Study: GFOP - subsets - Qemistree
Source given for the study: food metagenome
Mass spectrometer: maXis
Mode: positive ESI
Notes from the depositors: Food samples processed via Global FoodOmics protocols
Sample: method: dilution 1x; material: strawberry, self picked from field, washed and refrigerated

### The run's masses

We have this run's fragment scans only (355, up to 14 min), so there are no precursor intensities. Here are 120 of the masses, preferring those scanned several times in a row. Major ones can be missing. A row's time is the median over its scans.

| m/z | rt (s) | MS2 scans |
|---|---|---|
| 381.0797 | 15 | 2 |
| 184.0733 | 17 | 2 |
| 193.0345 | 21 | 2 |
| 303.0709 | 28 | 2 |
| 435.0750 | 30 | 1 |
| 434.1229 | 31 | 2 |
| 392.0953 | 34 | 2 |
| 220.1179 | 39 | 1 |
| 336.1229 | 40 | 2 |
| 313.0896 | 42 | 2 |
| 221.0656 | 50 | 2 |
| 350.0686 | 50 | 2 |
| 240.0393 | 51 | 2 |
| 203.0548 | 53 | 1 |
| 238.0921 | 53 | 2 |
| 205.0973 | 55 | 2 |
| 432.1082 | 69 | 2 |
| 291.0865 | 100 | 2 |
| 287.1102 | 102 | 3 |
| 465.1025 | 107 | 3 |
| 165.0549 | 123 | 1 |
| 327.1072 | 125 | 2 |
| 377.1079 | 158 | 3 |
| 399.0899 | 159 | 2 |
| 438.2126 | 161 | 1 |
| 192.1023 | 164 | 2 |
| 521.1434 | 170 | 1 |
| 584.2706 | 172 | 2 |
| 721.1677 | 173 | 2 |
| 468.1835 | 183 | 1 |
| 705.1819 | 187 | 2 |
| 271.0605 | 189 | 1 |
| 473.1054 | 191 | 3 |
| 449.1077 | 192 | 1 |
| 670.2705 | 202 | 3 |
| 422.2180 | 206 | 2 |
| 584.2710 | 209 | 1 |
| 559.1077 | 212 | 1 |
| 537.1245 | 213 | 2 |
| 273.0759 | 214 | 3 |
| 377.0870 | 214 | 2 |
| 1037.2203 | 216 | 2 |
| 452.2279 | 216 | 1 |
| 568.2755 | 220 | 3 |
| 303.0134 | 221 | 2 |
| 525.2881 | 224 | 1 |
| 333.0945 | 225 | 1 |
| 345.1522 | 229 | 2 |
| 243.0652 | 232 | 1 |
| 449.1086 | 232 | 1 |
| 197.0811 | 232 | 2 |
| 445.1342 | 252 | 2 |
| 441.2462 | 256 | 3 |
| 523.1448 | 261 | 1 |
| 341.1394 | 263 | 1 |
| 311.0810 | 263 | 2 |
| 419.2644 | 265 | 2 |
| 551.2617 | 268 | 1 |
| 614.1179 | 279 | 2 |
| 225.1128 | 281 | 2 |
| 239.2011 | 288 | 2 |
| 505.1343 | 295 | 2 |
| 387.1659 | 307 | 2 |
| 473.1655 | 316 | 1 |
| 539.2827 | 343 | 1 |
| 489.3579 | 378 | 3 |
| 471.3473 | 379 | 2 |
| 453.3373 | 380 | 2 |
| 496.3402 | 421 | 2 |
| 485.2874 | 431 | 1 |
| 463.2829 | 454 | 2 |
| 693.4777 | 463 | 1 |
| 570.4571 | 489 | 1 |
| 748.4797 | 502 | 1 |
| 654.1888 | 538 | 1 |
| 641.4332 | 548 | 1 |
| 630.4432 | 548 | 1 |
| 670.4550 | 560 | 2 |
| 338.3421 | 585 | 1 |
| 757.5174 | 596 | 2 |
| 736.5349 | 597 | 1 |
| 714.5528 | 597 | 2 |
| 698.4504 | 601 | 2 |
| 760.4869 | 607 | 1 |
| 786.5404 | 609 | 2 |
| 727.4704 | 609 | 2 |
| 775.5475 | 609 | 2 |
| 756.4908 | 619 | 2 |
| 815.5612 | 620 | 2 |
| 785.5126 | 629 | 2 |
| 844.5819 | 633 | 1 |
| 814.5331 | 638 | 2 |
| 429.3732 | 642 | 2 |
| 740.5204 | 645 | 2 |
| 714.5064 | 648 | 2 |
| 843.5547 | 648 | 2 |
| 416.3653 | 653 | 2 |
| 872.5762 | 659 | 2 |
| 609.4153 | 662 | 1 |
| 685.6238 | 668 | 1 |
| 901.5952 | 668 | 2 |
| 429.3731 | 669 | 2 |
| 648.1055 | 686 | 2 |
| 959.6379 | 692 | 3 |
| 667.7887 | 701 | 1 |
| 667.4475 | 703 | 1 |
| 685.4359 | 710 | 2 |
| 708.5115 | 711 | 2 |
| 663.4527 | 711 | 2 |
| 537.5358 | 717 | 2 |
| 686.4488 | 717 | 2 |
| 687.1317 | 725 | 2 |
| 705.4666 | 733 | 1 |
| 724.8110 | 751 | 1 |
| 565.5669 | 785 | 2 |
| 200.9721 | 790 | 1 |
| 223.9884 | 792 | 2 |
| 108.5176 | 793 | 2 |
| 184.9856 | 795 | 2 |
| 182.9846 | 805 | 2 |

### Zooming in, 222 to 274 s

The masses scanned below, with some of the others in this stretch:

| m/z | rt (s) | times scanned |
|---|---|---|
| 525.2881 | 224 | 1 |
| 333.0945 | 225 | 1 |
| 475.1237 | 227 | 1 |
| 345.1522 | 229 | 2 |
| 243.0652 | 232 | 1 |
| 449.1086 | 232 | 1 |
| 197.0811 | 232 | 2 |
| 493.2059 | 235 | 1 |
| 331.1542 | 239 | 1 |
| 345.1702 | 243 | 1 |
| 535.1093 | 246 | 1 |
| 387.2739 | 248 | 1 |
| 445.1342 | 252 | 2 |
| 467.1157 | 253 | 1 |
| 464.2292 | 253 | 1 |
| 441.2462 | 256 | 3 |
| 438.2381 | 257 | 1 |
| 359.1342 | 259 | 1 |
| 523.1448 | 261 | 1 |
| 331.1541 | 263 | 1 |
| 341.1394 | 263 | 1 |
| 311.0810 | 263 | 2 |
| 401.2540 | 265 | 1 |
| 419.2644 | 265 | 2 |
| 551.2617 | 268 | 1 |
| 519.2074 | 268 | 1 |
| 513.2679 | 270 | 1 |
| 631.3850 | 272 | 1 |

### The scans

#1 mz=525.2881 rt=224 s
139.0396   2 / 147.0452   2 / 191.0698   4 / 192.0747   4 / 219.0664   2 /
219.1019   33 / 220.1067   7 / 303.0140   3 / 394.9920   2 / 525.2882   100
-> Tentatively undecaethylene glycol, OCCOCCOCCOCCOCCOCCOCCOCCOCCOCCOCCO (C22H46O12, [M+Na]+). Another ion of the same compound would help confirm this. (p = 0.68).
Annotated peaks: m/z 525.2882 C22H46NaO12+ (precursor); m/z 219.1019 C13H15O3+; m/z 191.0698 C11H11O3+; m/z 139.0396 C7H7O3+

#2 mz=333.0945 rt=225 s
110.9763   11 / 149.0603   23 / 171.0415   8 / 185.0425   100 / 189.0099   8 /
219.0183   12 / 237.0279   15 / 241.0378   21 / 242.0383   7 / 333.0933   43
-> Likely formula C15H18O7 ([M+Na]+, ion C15H18NaO7+). (p = 0.84).
Candidates for C15H18O7 [M+Na]+, with the chance of each: 1-O-trans-cinnamoyl-beta-D-glucopyranose, O=C(C=Cc1ccccc1)OC1OC(CO)C(O)C(O)C1O, p=0.29; not listed, p=0.71
Annotated peaks: m/z 333.0933 C15H18NaO7+ (precursor); m/z 185.0425 C6H10NaO5+; m/z 171.0415 C9H8NaO2+; m/z 149.0603 C9H9O2+

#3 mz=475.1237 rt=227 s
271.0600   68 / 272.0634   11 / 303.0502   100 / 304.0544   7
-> Tentatively Acetylgenistin, CC(=O)OCC1OC(Oc2cc(O)c3c(=O)c(-c4ccc(O)cc4)coc3c2)C(O)C(O)C1O or a related isomer (C23H22O11, [M+H]+). (p = 0.52).
Candidates, with the chance of each: Acetylgenistin, CC(=O)OCC1OC(Oc2cc(O)c3c(=O)c(-c4ccc(O)cc4)coc3c2)C(O)C(O)C1O as [M+H]+, p=0.16; Pelargonidin 3-(6''-acetylglucoside), CC(=O)OCC1OC(Oc2cc3c(O)cc(O)cc3[o+]c2-c2ccc(O)cc2)C(O)C(O)C1O as [M]+, p=0.06; CC(=O)OCC1OC(Oc2ccc3occ(-c4ccc(O)cc4)c(=O)c3c2O)C(O)C(O)C1O as [M+H]+, p=0.04; not listed, p=0.74
Annotated peaks: m/z 303.0502 C15H11O7+; m/z 271.0600 C15H11O5+

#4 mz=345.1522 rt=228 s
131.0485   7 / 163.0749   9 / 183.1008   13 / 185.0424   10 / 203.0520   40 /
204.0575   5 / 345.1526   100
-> Likely formula C14H26O8 ([M+Na]+, ion C14H26NaO8+). (p = 0.95). Class: Fatty Acyls.
Candidates for C14H26O8 [M+Na]+, with the chance of each: CCCCCC(CC(=O)O)OC1OC(CO)C(O)C(O)C1O, p=0.14; not listed, p=0.86
Annotated peaks: m/z 345.1526 C14H26NaO8+ (precursor); m/z 203.0520 C6H12NaO6+; m/z 185.0424 C6H10NaO5+; m/z 183.1008 C10H15O3+; m/z 163.0749 C10H11O2+; m/z 131.0485 C9H7O+

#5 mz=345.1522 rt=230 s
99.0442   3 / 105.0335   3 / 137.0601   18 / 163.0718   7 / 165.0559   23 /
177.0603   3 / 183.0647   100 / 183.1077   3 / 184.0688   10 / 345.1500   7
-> Likely formula C14H26O8 ([M+Na]+, ion C14H26NaO8+). (p = 0.92). Class: Fatty Acyls. A better scan would help confirm this.
Candidates for C14H26O8 [M+Na]+, with the chance of each: CCCCCC(CC(=O)O)OC1OC(CO)C(O)C(O)C1O, p=0.13; not listed, p=0.87
Annotated peaks: m/z 345.1500 C14H26NaO8+ (precursor); m/z 183.0647 C9H11O4+; m/z 137.0601 C8H9O2+

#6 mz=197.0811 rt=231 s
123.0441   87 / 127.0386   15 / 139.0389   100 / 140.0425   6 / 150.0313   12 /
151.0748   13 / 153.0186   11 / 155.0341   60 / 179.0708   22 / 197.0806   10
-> Tentatively 1-(2,4,6-trihydroxyphenyl)butan-1-one, CCCC(=O)c1c(O)cc(O)cc1O (C10H12O4, [M+H]+). (p = 0.53). Class: Organooxygen compounds.
Candidates for C10H12O4 [M+H]+, with the chance of each: 1-(2,4,6-trihydroxyphenyl)butan-1-one, CCCC(=O)c1c(O)cc(O)cc1O, p=0.53; 2',4',5'-Trihydroxybutyrophenone, CCCC(=O)c1cc(O)c(O)cc1O, p=0.17; 1-(2,3,5-trihydroxyphenyl)butan-1-one, CCCC(=O)c1cc(O)cc(O)c1O, p=0.03; 1-(2,3,4-trihydroxyphenyl)butan-1-one, CCCC(=O)c1ccc(O)c(O)c1O, p=0.03; not listed, p=0.24
Annotated peaks: m/z 197.0806 C10H13O4+ (precursor); m/z 179.0708 C10H11O3+ (H2O lost); m/z 155.0341 C7H7O4+ (C3H6 lost); m/z 153.0186 C7H5O4+ (C3H8 lost); m/z 151.0748 C9H11O2+ (CH2O2 lost); m/z 150.0313 C8H6O3+•; m/z 139.0389 C7H7O3+ (C3H6O lost); m/z 127.0386 C6H7O3+ (C4H6O lost); m/z 123.0441 C7H7O2+ (C3H6O2 lost)

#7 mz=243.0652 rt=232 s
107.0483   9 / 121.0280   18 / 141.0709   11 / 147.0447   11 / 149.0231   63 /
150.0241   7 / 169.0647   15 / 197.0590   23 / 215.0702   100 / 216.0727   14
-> The ion is C14H11O4+. (p = 1.00).
Annotated peaks: m/z 215.0702 C13H11O3+ (CO lost); m/z 197.0590 C13H9O2+ (CH2O2 lost); m/z 169.0647 C12H9O+ (C2H2O3 lost); m/z 149.0231 C8H5O3+ (C6H6O lost); m/z 147.0447 C9H7O2+ (C5H4O2 lost); m/z 141.0709 C11H9+; m/z 121.0280 C7H5O2+; m/z 107.0483 C7H7O+

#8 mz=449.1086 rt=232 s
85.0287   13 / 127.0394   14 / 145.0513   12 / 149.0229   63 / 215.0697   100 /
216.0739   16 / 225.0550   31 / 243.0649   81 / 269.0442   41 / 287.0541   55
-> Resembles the [M+H]+ spectrum of Hovetrichoside C (O=C1c2c(OC3OC(CO)C(O)C(O)C3O)cc(O)cc2OC1(O)Cc1ccc(O)cc1, m/z 451.1235); the precursor differs by -H2. Likely C21H20O11, observed as [M+H]+. Treat the relationship as a lead only.
Annotated peaks: m/z 287.0541 C15H11O6+; m/z 269.0442 C15H9O5+; m/z 243.0649 C14H11O4+; m/z 225.0550 C14H9O3+; m/z 215.0697 C13H11O3+; m/z 149.0229 C8H5O3+; m/z 127.0394 C6H7O3+; m/z 85.0287 C4H5O2+

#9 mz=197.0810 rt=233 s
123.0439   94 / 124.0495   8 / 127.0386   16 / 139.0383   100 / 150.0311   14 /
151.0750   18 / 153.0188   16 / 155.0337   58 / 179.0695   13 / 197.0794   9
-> Tentatively 1-(2,4,6-trihydroxyphenyl)butan-1-one, CCCC(=O)c1c(O)cc(O)cc1O (C10H12O4, [M+H]+). (p = 0.53). Class: Organooxygen compounds.
Candidates for C10H12O4 [M+H]+, with the chance of each: 1-(2,4,6-trihydroxyphenyl)butan-1-one, CCCC(=O)c1c(O)cc(O)cc1O, p=0.53; 2',4',5'-Trihydroxybutyrophenone, CCCC(=O)c1cc(O)c(O)cc1O, p=0.17; 1-(2,3,5-trihydroxyphenyl)butan-1-one, CCCC(=O)c1cc(O)cc(O)c1O, p=0.03; 1-(2,3,4-trihydroxyphenyl)butan-1-one, CCCC(=O)c1ccc(O)c(O)c1O, p=0.03; not listed, p=0.24
Annotated peaks: m/z 197.0794 C10H13O4+ (precursor); m/z 179.0695 C10H11O3+ (H2O lost); m/z 155.0337 C7H7O4+ (C3H6 lost); m/z 153.0188 C7H5O4+ (C3H8 lost); m/z 151.0750 C9H11O2+ (CH2O2 lost); m/z 150.0311 C8H6O3+•; m/z 139.0383 C7H7O3+ (C3H6O lost); m/z 127.0386 C6H7O3+ (C4H6O lost); m/z 123.0439 C7H7O2+ (C3H6O2 lost)

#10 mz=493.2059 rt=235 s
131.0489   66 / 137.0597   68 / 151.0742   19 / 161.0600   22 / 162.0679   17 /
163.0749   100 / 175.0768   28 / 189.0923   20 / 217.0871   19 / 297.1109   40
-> Likely formula C25H32O10 ([M+H]+, ion C25H33O10+). (p = 0.79).
Annotated peaks: m/z 163.0749 C10H11O2+; m/z 162.0679 C10H10O2+•; m/z 161.0600 C10H9O2+; m/z 137.0597 C8H9O2+; m/z 131.0489 C9H7O+

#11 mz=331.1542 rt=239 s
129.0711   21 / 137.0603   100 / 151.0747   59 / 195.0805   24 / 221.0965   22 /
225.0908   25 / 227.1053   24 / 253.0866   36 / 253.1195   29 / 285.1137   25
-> Likely formula C19H22O5 ([M+H]+, ion C19H23O5+). (p = 0.98).
Annotated peaks: m/z 253.0866 C16H13O3+; m/z 225.0908 C15H13O2+; m/z 221.0965 C16H13O+; m/z 195.0805 C14H11O+; m/z 151.0747 C9H11O2+; m/z 137.0603 C8H9O2+

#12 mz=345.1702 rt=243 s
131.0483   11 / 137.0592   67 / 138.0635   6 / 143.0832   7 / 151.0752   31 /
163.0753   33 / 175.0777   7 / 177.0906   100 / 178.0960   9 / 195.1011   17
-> Likely formula C20H24O5 ([M+H]+, ion C20H25O5+). (p = 0.93).
Annotated peaks: m/z 195.1011 C11H15O3+; m/z 177.0906 C11H13O2+; m/z 163.0753 C10H11O2+; m/z 151.0752 C9H11O2+; m/z 137.0592 C8H9O2+; m/z 131.0483 C9H7O+

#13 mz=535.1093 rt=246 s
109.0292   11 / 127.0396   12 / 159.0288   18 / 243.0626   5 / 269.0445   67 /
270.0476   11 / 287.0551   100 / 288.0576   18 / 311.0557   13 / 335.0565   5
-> Likely formula C24H22O14 ([M+H]+, ion C24H23O14+). (p = 0.96).
Annotated peaks: m/z 335.0565 C19H11O6+; m/z 311.0557 C17H11O6+; m/z 287.0551 C15H11O6+; m/z 269.0445 C15H9O5+; m/z 159.0288 C6H7O5+; m/z 127.0396 C6H7O3+; m/z 109.0292 C6H5O2+

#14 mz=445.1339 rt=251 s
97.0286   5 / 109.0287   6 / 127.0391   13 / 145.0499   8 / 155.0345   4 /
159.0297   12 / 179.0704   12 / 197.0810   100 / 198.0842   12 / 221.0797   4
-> Likely formula C19H24O12 ([M+H]+, ion C19H25O12+). (p = 0.88).
Annotated peaks: m/z 197.0810 C10H13O4+; m/z 179.0704 C10H11O3+; m/z 159.0297 C6H7O5+; m/z 145.0499 C6H9O4+; m/z 127.0391 C6H7O3+; m/z 109.0287 C6H5O2+; m/z 97.0286 C5H5O2+

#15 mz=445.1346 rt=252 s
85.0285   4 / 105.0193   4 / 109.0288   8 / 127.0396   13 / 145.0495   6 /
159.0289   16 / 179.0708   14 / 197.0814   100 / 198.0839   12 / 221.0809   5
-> Likely formula C19H24O12 ([M+H]+, ion C19H25O12+). (p = 0.87).
Annotated peaks: m/z 221.0809 C12H13O4+; m/z 197.0814 C10H13O4+; m/z 179.0708 C10H11O3+; m/z 159.0289 C6H7O5+; m/z 145.0495 C6H9O4+; m/z 127.0396 C6H7O3+; m/z 109.0288 C6H5O2+; m/z 85.0285 C4H5O2+

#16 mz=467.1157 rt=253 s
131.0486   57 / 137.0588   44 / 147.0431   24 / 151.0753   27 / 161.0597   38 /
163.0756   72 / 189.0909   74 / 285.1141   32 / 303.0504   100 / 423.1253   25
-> Elutes with scan 14, and the two masses fit one molecule, C19H24O12, as [M+H]+ there and [M+Na]+ here. That would make the ion C19H24NaO12+.
Annotated peaks: m/z 423.1253 C18H24NaO10+ (CO2 lost); m/z 189.0909 C12H13O2+; m/z 163.0756 C10H11O2+; m/z 161.0597 C10H9O2+; m/z 151.0753 C9H11O2+; m/z 147.0431 C9H7O2+; m/z 137.0588 C8H9O2+; m/z 131.0486 C9H7O+

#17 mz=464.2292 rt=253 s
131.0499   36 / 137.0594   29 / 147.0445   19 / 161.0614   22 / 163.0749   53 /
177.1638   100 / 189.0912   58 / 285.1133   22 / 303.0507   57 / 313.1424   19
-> Formula: undetermined. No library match.

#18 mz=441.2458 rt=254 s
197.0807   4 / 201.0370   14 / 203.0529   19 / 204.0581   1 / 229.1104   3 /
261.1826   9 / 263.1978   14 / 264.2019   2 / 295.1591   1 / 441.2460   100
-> Likely formula C21H38O8 ([M+Na]+, ion C21H38NaO8+). (p = 0.95).
Annotated peaks: m/z 441.2460 C21H38NaO8+ (precursor); m/z 263.1978 C15H28NaO2+; m/z 261.1826 C15H26NaO2+; m/z 203.0529 C6H12NaO6+; m/z 201.0370 C6H10NaO6+; m/z 197.0807 C10H13O4+

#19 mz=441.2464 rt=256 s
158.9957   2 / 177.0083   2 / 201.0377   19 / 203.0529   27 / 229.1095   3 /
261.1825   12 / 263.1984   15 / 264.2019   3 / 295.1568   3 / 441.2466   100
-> Likely formula C21H38O8 ([M+Na]+, ion C21H38NaO8+). (p = 0.94).
Annotated peaks: m/z 441.2466 C21H38NaO8+ (precursor); m/z 263.1984 C15H28NaO2+; m/z 261.1825 C15H26NaO2+; m/z 203.0529 C6H12NaO6+; m/z 201.0377 C6H10NaO6+

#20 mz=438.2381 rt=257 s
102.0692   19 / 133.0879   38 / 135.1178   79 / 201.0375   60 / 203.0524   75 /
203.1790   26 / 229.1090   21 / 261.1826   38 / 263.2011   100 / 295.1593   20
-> Formula: undetermined. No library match.

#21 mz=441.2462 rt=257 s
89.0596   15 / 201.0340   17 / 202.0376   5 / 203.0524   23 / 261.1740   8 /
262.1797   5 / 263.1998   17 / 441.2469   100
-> Likely formula C21H38O8 ([M+Na]+, ion C21H38NaO8+). (p = 0.91).
Annotated peaks: m/z 441.2469 C21H38NaO8+ (precursor); m/z 263.1998 C17H27O2+; m/z 203.0524 C6H12NaO6+; m/z 89.0596 C4H9O2+

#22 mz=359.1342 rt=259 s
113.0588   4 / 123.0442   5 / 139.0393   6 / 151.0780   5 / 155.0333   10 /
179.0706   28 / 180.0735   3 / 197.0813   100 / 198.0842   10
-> Likely formula C16H22O9 ([M+H]+, ion C16H23O9+). (p = 0.99). Class: Organooxygen compounds.
Annotated peaks: m/z 197.0813 C10H13O4+; m/z 179.0706 C10H11O3+; m/z 155.0333 C7H7O4+; m/z 139.0393 C7H7O3+; m/z 123.0442 C7H7O2+; m/z 113.0588 C6H9O2+

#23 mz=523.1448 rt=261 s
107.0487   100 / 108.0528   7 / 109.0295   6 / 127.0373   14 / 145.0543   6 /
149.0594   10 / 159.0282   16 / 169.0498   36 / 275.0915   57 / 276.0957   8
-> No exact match. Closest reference: 1-[2-(6-O-Acetyl-beta-D-glucopyranosyloxy)-4,6-dihydroxyphenyl]-3-(4-hydroxyphenyl)-1-propanone, CC(=O)OCC1OC(Oc2cc(O)cc(O)c2C(=O)CCc2ccc(O)cc2)C(O)C(O)C1O ([M+H]+ 479.1548), shifted by +43.9898 (+CO2). Likely C24H26O13, observed as [M+H]+. Suggests a carboxyl group added. The formula is firmer than the structure.
Annotated peaks: m/z 275.0915 C15H15O5+; m/z 169.0498 C8H9O4+; m/z 149.0594 C9H9O2+; m/z 107.0487 C7H7O+

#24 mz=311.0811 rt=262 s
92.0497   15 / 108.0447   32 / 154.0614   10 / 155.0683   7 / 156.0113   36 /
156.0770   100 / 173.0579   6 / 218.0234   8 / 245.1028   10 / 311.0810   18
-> [M+H]+ of C12H14N4O4S, probably Sulfadimethoxine, COc1cc(NS(=O)(=O)c2ccc(N)cc2)nc(OC)n1. (p = 0.79). Class: Benzene and substituted derivatives.
Candidates for C12H14N4O4S [M+H]+, with the chance of each: Sulfadimethoxine, COc1cc(NS(=O)(=O)c2ccc(N)cc2)nc(OC)n1, p=0.79; sulphamoprine, COc1cc(OC)nc(NS(=O)(=O)c2ccc(N)cc2)n1, p=0.09; Sulfadoxine, COc1ncnc(NS(=O)(=O)c2ccc(N)cc2)c1OC, p=0.05; not listed, p=0.07
Annotated peaks: m/z 311.0810 C12H15N4O4S+ (precursor); m/z 245.1028 C12H13N4O2+ (H2O2S lost); m/z 218.0234 C6H8N3O4S+ from *S(=O)(=O)Nc1cc(OC)nc(OC)n1; m/z 156.0770 C6H10N3O2+ from *Nc1cc(OC)nc(OC)n1; m/z 156.0113 C6H6NO2S+ from *S(=O)(=O)c1ccc(N)cc1; m/z 154.0614 C6H8N3O2+ from *Nc1cc(OC)nc(OC)n1; m/z 108.0447 C6H6NO+; m/z 92.0497 C6H6N+ from *c1ccc(N)cc1

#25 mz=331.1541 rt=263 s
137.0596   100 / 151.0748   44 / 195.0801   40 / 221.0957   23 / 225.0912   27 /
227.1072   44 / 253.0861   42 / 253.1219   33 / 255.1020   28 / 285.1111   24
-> The ion is C19H23O5+. (p = 1.00).
Annotated peaks: m/z 285.1111 C17H17O4+ (C2H6O lost); m/z 255.1020 C16H15O3+ (C3H8O2 lost); m/z 253.1219 C17H17O2+ (C2H6O3 lost); m/z 253.0861 C16H13O3+; m/z 227.1072 C15H15O2+; m/z 225.0912 C15H13O2+; m/z 221.0957 C16H13O+; m/z 195.0801 C14H11O+; m/z 151.0748 C9H11O2+; m/z 137.0596 C8H9O2+

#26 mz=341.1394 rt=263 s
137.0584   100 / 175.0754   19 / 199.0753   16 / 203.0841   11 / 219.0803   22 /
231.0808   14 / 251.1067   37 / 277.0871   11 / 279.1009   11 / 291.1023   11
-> The ion is C20H21O5+. (p = 1.00).
Candidates for C20H22O6 [M+H-H2O]+, with the chance of each: Dehydrodiconiferyl alcohol, COc1cc(C2Oc3c(OC)cc(C=CCO)cc3C2CO)ccc1O, p=0.08; COc1cc(C2Oc3cc(C=CCO)cc(OC)c3C2CO)ccc1O, p=0.03; not listed, p=0.89
Annotated peaks: m/z 291.1023 C19H15O3+; m/z 279.1009 C18H15O3+ (C2H6O2 lost); m/z 277.0871 C18H13O3+; m/z 251.1067 C17H15O2+ (C3H6O3 lost); m/z 231.0808 C17H11O+; m/z 219.0803 C16H11O+; m/z 199.0753 C13H11O2+; m/z 175.0754 C11H11O2+

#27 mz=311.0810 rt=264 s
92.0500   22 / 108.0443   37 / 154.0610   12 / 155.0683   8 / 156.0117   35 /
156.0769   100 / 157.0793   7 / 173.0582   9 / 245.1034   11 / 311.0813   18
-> [M+H]+ of C12H14N4O4S, probably Sulfadimethoxine, COc1cc(NS(=O)(=O)c2ccc(N)cc2)nc(OC)n1. (p = 0.79). Class: Benzene and substituted derivatives.
Candidates for C12H14N4O4S [M+H]+, with the chance of each: Sulfadimethoxine, COc1cc(NS(=O)(=O)c2ccc(N)cc2)nc(OC)n1, p=0.79; sulphamoprine, COc1cc(OC)nc(NS(=O)(=O)c2ccc(N)cc2)n1, p=0.09; Sulfadoxine, COc1ncnc(NS(=O)(=O)c2ccc(N)cc2)c1OC, p=0.05; not listed, p=0.07
Annotated peaks: m/z 311.0813 C12H15N4O4S+ (precursor); m/z 245.1034 C12H13N4O2+ (H2O2S lost); m/z 156.0769 C6H10N3O2+ from *Nc1cc(OC)nc(OC)n1; m/z 156.0117 C6H6NO2S+ from *S(=O)(=O)c1ccc(N)cc1; m/z 154.0610 C6H8N3O2+ from *Nc1cc(OC)nc(OC)n1; m/z 108.0443 C6H6NO+; m/z 92.0500 C6H6N+ from *c1ccc(N)cc1

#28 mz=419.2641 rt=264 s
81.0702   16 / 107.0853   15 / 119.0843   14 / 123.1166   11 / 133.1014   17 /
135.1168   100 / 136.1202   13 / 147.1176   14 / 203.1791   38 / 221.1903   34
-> Likely formula C21H38O8 ([M+H]+, ion C21H39O8+). (p = 0.95).
Annotated peaks: m/z 221.1903 C15H25O+; m/z 203.1791 C15H23+; m/z 147.1176 C11H15+; m/z 135.1168 C10H15+; m/z 133.1014 C10H13+; m/z 123.1166 C9H15+; m/z 107.0853 C8H11+; m/z 81.0702 C6H9+

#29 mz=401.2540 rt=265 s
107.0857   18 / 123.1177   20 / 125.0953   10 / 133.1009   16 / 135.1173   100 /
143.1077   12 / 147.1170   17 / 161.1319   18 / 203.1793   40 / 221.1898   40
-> Elutes with scan 28, and the two masses fit one molecule, C21H38O8, as [M+H]+ there and [M+H-H2O]+ here. So this ion is probably C21H37O7+.
Annotated peaks: m/z 221.1898 C15H25O+; m/z 203.1793 C15H23+; m/z 161.1319 C12H17+; m/z 147.1170 C11H15+; m/z 135.1173 C10H15+; m/z 133.1009 C10H13+; m/z 125.0953 C8H13O+; m/z 123.1177 C9H15+; m/z 107.0857 C8H11+

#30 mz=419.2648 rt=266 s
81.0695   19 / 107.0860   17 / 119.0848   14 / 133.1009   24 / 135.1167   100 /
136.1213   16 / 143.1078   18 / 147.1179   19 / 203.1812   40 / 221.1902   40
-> Likely formula C21H38O8 ([M+H]+, ion C21H39O8+). (p = 0.94).
Annotated peaks: m/z 221.1902 C15H25O+; m/z 135.1167 C10H15+; m/z 133.1009 C10H13+; m/z 119.0848 C9H11+; m/z 107.0860 C8H11+; m/z 81.0695 C6H9+

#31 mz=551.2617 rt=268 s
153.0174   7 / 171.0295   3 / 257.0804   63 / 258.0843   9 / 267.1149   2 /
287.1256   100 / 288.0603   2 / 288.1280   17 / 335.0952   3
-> Best ion formula, uncertain: C30H40NaO8+. (p = 0.87).
Annotated peaks: m/z 287.1256 C15H20NaO4+; m/z 257.0804 C15H13O4+; m/z 153.0174 C7H5O4+

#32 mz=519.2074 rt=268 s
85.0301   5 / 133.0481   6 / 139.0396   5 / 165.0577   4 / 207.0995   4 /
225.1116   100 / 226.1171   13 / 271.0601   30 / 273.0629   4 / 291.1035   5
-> Best ion formula, uncertain: C23H35O13+. (p = 0.66).
Annotated peaks: m/z 271.0601 C15H11O5+; m/z 225.1116 C12H17O4+; m/z 139.0396 C7H7O3+

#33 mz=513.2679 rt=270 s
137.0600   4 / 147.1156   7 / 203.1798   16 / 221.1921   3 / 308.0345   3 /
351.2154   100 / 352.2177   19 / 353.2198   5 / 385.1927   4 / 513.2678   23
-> Likely formula C24H42O10 ([M+Na]+, ion C24H42NaO10+). (p = 0.78).
Annotated peaks: m/z 513.2678 C24H42NaO10+ (precursor); m/z 351.2154 C18H32NaO5+; m/z 203.1798 C15H23+

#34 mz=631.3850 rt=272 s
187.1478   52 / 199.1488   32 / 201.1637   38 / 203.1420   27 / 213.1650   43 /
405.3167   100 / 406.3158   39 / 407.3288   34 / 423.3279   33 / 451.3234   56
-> The ion is C36H55O9+.

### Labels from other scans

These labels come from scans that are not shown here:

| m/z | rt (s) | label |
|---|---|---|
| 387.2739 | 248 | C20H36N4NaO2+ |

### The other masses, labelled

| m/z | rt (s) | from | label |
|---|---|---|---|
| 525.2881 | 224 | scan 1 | tentatively undecaethylene glycol, C22H46O12 [M+Na]+, usually a lab contaminant |
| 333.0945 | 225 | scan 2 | probably C15H18O7 [M+Na]+ |
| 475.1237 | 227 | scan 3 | tentatively Acetylgenistin or an isomer, C23H22O11 [M+H]+ |
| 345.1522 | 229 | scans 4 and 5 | probably C14H26O8 [M+Na]+ |
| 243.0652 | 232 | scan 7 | C14H11O4+ |
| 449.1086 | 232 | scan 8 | probably C21H20O11 [M+H]+ |
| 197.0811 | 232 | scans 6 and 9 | tentatively 1-(2,4,6-trihydroxyphenyl)butan-1-one, C10H12O4 [M+H]+ |
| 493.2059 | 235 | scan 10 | probably C25H32O10 [M+H]+ |
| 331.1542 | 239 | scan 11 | probably C19H22O5 [M+H]+ |
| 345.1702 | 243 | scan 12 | probably C20H24O5 [M+H]+ |
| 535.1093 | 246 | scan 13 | probably C24H22O14 [M+H]+ |
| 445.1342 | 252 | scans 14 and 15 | probably C19H24O12 [M+H]+ |
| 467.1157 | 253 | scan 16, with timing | probably [M+Na]+ of the molecule that gives 445.1342 (C19H24O12) |
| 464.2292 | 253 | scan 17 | no label |
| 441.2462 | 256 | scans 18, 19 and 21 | probably C21H38O8 [M+Na]+ |
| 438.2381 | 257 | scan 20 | no label |
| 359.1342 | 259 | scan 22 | probably C16H22O9 [M+H]+ |
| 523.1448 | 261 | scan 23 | probably C24H26O13 [M+H]+ |
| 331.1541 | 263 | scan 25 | C19H23O5+ |
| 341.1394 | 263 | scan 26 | C20H21O5+ |
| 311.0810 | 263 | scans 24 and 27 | likely Sulfadimethoxine, C12H14N4O4S [M+H]+, often an added standard |
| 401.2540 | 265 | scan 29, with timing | probably [M+H-H2O]+ of the molecule that gives 419.2644 (C21H38O8) |
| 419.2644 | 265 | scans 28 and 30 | probably C21H38O8 [M+H]+ |
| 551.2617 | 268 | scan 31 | tentatively C30H40NaO8+ |
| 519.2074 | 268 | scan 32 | tentatively C23H35O13+ |
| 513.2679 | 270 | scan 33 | probably C24H42O10 [M+Na]+ |
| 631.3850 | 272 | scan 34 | probably C36H55O9+ |

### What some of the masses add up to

- At 252 s, 2 masses probably come from one molecule, C19H24O12: 445.1342 [M+H]+ and 467.1157 [M+Na]+.
- At 265 s, 2 masses probably come from one molecule, C21H38O8: 419.2644 [M+H]+ and 401.2540 [M+H-H2O]+.